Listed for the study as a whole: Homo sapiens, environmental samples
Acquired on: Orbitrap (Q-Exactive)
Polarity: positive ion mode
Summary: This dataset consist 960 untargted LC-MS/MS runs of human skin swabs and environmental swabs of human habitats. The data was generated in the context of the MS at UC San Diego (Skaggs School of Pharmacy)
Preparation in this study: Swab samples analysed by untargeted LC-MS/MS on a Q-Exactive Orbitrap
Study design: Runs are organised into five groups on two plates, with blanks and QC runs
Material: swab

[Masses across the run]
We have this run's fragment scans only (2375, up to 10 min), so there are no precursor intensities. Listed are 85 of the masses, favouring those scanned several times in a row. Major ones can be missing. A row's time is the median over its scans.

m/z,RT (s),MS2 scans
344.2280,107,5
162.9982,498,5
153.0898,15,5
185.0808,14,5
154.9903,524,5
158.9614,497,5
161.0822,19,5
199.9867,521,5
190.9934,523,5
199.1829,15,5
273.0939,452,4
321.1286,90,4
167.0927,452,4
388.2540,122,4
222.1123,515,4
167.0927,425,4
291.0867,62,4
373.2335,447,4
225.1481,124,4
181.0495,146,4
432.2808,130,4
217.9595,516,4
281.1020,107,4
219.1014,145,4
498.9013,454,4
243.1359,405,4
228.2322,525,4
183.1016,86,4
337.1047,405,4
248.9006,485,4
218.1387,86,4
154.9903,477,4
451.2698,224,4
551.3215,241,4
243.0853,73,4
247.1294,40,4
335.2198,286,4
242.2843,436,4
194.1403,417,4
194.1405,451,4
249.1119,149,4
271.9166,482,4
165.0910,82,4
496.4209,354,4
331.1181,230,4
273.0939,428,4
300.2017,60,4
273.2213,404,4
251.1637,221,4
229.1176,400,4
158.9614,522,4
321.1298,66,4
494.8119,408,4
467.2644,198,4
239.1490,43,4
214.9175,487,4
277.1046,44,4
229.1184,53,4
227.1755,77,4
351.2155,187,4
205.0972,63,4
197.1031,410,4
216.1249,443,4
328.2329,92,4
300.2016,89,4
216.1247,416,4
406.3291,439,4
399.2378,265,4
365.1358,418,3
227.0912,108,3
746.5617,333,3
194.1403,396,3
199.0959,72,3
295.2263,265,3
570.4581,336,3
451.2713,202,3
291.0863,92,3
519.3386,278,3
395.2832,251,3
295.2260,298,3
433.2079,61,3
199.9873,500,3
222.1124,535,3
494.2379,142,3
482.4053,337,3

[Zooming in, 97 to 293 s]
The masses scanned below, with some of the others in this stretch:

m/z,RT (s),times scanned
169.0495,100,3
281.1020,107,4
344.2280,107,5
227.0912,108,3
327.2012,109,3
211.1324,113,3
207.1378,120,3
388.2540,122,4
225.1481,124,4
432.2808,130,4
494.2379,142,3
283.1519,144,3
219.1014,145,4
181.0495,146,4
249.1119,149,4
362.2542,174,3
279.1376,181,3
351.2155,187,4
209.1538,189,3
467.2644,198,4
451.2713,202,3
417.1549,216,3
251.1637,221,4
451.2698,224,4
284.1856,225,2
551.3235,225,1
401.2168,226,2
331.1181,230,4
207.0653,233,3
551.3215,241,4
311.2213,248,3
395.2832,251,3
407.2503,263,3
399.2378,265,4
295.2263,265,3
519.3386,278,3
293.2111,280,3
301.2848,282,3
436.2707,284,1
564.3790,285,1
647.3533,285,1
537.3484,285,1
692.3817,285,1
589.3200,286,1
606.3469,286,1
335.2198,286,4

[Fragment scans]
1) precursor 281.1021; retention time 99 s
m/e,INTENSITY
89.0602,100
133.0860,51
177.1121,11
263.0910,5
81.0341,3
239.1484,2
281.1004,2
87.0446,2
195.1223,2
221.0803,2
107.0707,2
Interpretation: Ion formula probably C14H17O6+. (p = 0.51)

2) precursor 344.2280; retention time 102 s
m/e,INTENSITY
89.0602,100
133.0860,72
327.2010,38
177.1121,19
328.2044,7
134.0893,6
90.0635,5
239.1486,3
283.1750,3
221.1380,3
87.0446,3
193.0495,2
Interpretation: heptaethylene glycol, OCCOCCOCCOCCOCCOCCOCCO; C14H30O8, [M+NH4]+. No standard was run. (p = 0.96). Class: Organooxygen compounds.
Chance of each structure for C14H30O8 [M+NH4]+: heptaethylene glycol, OCCOCCOCCOCCOCCOCCOCCO (96%); other (4%)

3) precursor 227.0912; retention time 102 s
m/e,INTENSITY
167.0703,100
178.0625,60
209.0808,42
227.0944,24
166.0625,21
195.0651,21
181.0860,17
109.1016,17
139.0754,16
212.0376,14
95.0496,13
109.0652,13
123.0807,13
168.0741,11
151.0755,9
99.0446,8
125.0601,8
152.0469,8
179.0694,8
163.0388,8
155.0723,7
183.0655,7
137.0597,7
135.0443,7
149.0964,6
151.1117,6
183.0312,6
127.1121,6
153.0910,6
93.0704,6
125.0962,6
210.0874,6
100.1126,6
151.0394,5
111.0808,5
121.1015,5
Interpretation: Composition C11H15O5+; not identified further. (p = 1.00)

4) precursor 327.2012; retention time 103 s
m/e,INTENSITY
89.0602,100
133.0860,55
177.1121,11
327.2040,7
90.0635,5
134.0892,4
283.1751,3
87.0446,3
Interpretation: Comes out with scan 2, and the two masses fit one molecule, C14H30O8, as [M+NH4]+ there and [M+H]+ here. heptaethylene glycol, OCCOCCOCCOCCOCCOCCOCCO; C14H30O8, [M+H]+. No standard was run. (p = 0.96). Class: Organooxygen compounds.
Chance of each structure for C14H30O8 [M+H]+: heptaethylene glycol, OCCOCCOCCOCCOCCOCCOCCO (96%); other (4%)

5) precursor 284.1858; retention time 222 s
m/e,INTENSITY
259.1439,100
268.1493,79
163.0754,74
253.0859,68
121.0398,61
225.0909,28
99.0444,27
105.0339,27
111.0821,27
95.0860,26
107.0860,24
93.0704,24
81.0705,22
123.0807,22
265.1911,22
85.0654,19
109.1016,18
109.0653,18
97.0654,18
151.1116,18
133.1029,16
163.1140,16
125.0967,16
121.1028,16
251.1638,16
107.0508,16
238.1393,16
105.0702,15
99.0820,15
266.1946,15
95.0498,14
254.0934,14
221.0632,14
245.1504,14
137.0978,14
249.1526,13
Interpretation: Composition C15H26NO4+; not identified further. This scan alone may not settle the call. Much of the strong signal is not assigned to this ion.

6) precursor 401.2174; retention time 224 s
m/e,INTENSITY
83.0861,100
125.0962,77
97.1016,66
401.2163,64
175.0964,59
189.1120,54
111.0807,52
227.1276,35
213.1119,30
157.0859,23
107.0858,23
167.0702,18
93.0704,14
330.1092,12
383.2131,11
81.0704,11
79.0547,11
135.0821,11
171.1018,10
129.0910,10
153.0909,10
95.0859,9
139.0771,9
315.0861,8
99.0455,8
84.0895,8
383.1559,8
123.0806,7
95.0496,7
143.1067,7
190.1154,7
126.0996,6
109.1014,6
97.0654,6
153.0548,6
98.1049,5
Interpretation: Ion formula probably C20H33O8+. (p = 0.70)

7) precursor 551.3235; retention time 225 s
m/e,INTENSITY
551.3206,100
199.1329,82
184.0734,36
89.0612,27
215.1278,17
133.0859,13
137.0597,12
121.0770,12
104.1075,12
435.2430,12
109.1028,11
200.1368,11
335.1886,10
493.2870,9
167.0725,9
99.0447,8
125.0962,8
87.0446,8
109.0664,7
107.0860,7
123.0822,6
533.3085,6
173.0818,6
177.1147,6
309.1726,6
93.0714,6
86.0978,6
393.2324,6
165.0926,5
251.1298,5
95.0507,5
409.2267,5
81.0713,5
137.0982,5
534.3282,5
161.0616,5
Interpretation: Low-mass fragments fit 133.0859 C6H13O3+, 107.0860 C8H11+, 104.1075 C5H14NO+, 99.0447 C5H7O2+, 87.0446 C4H7O2+. Often a marker: 133.0859 (polyethylene glycol unit); isomers are possible. Formula: undetermined. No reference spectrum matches.

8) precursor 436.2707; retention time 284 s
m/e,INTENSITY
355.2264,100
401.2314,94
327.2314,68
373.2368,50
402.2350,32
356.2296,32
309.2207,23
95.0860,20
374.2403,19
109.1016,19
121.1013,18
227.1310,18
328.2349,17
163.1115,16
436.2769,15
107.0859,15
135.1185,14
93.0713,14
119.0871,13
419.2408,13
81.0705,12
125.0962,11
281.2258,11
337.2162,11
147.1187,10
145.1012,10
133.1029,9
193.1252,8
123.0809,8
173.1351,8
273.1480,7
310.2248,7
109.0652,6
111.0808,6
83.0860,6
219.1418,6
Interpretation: [M+NH4]+ of C24H34O6; a weak lead is CC(C)C1=CC23CCC4C(C)(C(=O)O)CCCC4(C)C2CC1C(C(=O)O)C3C(=O)O or something close to it. (p = 0.50).
Chance of each structure for C24H34O6 [M+NH4]+: CC(C)C1=CC23CCC4C(C)(C(=O)O)CCCC4(C)C2CC1C(C(=O)O)C3C(=O)O (18%); other (82%)

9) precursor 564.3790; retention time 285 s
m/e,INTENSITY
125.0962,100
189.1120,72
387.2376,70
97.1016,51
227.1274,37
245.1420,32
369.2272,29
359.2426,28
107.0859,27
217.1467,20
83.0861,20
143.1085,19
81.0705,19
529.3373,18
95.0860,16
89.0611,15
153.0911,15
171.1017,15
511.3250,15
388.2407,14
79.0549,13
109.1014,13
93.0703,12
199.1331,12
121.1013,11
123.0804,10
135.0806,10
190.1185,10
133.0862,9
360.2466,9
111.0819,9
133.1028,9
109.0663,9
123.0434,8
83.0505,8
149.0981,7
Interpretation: Low-mass fragments fit 107.0859 C8H11+, 97.1016 C7H13+, 95.0860 C7H11+, 83.0861 C6H11+, 81.0705 C6H9+. Formula: undetermined. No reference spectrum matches.

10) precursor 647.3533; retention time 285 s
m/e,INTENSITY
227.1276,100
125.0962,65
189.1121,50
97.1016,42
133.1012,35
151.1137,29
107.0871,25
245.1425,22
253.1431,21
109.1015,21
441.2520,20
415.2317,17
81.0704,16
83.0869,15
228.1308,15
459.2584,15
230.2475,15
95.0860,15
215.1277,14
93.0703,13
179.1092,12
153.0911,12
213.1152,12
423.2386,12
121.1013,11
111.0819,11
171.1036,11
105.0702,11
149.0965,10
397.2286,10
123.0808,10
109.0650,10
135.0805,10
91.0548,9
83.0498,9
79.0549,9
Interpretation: Low-mass fragments fit 133.1012 C10H13+, 109.1015 C8H13+, 97.1016 C7H13+, 95.0860 C7H11+, 81.0704 C6H9+. Formula: undetermined. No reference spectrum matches.

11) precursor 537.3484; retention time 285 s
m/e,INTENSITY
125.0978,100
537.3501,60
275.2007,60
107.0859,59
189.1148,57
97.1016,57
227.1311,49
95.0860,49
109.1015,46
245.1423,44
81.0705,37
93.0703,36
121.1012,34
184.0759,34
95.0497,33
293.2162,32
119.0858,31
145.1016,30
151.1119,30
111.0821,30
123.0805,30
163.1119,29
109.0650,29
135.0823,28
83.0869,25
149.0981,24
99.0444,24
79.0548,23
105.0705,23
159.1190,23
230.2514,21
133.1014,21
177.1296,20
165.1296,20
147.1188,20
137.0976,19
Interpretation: Low-mass fragments fit 109.1015 C8H13+, 107.0859 C8H11+, 97.1016 C7H13+, 95.0860 C7H11+, 81.0705 C6H9+. Formula: undetermined. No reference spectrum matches.

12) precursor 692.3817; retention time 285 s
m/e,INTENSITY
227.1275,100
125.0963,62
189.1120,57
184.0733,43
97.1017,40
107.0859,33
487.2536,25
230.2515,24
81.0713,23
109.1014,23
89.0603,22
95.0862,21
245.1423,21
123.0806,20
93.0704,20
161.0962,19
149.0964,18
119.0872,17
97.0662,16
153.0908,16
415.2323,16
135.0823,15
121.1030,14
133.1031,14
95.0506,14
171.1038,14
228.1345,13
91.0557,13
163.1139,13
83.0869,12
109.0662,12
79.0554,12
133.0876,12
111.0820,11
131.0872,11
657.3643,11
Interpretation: Low-mass fragments fit 109.1014 C8H13+, 107.0859 C8H11+, 97.1017 C7H13+, 95.0862 C7H11+, 89.0603 C4H9O2+. Often a marker: 89.0603 (polyethylene glycol unit); isomers are possible. Formula candidates: C33H58NO14+ 0.12. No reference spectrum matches.

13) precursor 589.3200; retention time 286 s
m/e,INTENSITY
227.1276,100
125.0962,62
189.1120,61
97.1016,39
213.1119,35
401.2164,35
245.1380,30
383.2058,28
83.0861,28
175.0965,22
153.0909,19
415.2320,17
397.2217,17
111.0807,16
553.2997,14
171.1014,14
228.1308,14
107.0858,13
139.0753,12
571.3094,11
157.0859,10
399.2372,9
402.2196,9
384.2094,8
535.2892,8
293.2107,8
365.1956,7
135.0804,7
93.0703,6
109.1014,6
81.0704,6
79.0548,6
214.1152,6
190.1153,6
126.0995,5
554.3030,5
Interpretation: Losses from the precursor: H2O to 571.3094, 2 H2O to 553.2997. Ion formula probably C29H49O12+.

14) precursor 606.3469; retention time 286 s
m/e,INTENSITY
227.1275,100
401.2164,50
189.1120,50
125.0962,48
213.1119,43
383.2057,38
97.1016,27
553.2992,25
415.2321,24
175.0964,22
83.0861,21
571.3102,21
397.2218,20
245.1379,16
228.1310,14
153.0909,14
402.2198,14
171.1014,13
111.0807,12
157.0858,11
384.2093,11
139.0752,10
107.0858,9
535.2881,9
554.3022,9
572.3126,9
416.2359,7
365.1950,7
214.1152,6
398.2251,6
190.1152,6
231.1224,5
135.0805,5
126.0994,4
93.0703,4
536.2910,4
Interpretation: Losses from the precursor: H2O + NH3 to 571.3102. Ion formula probably C29H52NO12+.

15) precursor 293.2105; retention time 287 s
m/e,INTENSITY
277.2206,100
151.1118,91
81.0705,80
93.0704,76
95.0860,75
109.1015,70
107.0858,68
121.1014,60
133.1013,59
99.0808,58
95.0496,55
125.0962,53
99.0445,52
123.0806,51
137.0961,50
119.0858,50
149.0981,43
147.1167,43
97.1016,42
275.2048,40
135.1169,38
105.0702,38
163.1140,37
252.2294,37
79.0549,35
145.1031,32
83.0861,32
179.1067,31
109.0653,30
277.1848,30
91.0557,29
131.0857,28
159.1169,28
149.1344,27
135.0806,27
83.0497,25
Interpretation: Low-mass fragments fit 151.1118 C10H15O+, 109.1015 C8H13+, 95.0860 C7H11+, 93.0704 C7H9+, 81.0705 C6H9+. Formula: undetermined. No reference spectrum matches.

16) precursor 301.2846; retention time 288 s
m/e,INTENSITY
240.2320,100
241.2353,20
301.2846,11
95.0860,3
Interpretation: Likely lauramidopropyl dimethylamine oxide, CCCCCCCCCCCC(=O)NCCC[N+](C)(C)[O-] or a close isomer (C17H36N2O2, [M+H]+). (p = 0.76) Class: Fatty Acyls.

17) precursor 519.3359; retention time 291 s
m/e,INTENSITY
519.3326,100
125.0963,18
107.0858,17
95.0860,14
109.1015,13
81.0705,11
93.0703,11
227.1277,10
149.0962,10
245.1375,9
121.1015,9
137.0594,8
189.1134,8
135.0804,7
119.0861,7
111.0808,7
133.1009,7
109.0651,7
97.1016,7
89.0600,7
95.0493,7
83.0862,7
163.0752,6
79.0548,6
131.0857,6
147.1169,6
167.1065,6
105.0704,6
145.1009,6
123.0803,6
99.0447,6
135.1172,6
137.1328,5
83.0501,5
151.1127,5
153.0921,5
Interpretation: Low-mass fragments fit 109.1015 C8H13+, 107.0858 C8H11+, 95.0860 C7H11+, 93.0703 C7H9+, 81.0705 C6H9+. Formula: undetermined. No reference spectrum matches.

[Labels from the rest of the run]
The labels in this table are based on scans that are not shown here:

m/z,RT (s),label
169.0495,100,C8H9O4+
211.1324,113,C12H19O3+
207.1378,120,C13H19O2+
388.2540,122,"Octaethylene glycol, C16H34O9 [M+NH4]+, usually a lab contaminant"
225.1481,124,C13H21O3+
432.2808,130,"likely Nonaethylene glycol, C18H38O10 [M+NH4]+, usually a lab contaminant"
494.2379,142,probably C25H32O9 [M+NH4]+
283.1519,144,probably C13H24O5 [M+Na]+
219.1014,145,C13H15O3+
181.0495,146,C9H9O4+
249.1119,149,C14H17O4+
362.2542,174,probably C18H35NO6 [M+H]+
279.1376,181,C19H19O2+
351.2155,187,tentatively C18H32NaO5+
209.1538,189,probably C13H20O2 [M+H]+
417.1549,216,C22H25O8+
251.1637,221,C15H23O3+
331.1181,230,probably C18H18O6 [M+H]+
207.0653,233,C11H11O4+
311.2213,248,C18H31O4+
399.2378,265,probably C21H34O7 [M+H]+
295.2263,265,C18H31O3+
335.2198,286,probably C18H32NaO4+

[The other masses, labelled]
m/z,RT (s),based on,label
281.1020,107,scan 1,tentatively C14H17O6+
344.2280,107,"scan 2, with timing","probably [M+NH4]+ of the molecule that gives 327.2012 (heptaethylene glycol), usually a lab contaminant"
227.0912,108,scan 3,C11H15O5+
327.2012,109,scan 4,"heptaethylene glycol, C14H30O8 [M+H]+, usually a lab contaminant"
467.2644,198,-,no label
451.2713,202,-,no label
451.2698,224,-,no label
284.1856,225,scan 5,probably C15H26NO4+ (the spectrum may be mixed)
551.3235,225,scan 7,no label
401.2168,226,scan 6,tentatively C20H33O8+
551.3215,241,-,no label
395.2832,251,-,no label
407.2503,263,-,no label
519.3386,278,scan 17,no label
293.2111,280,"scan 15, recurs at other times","no label (perhaps background, or a peak's tail)"
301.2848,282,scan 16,"likely lauramidopropyl dimethylamine oxide or an isomer, C17H36N2O2 [M+H]+, usually a lab contaminant"
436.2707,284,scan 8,"tentatively CC(C)C1=CC23CCC4C(C)(C(=O)O)CCCC4(C)C2CC1C(C(=O)O)C3C(=O)O or an isomer, C24H34O6 [M+NH4]+"
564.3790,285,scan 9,no label
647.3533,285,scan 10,no label
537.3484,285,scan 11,no label
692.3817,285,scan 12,no label
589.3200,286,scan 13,tentatively C29H49O12+
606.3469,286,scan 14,tentatively C29H52NO12+

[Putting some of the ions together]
- At 109 s, 2 masses probably come from one molecule, heptaethylene glycol (C14H30O8), usually a lab contaminant: 327.2012 [M+H]+ and 344.2280 [M+NH4]+.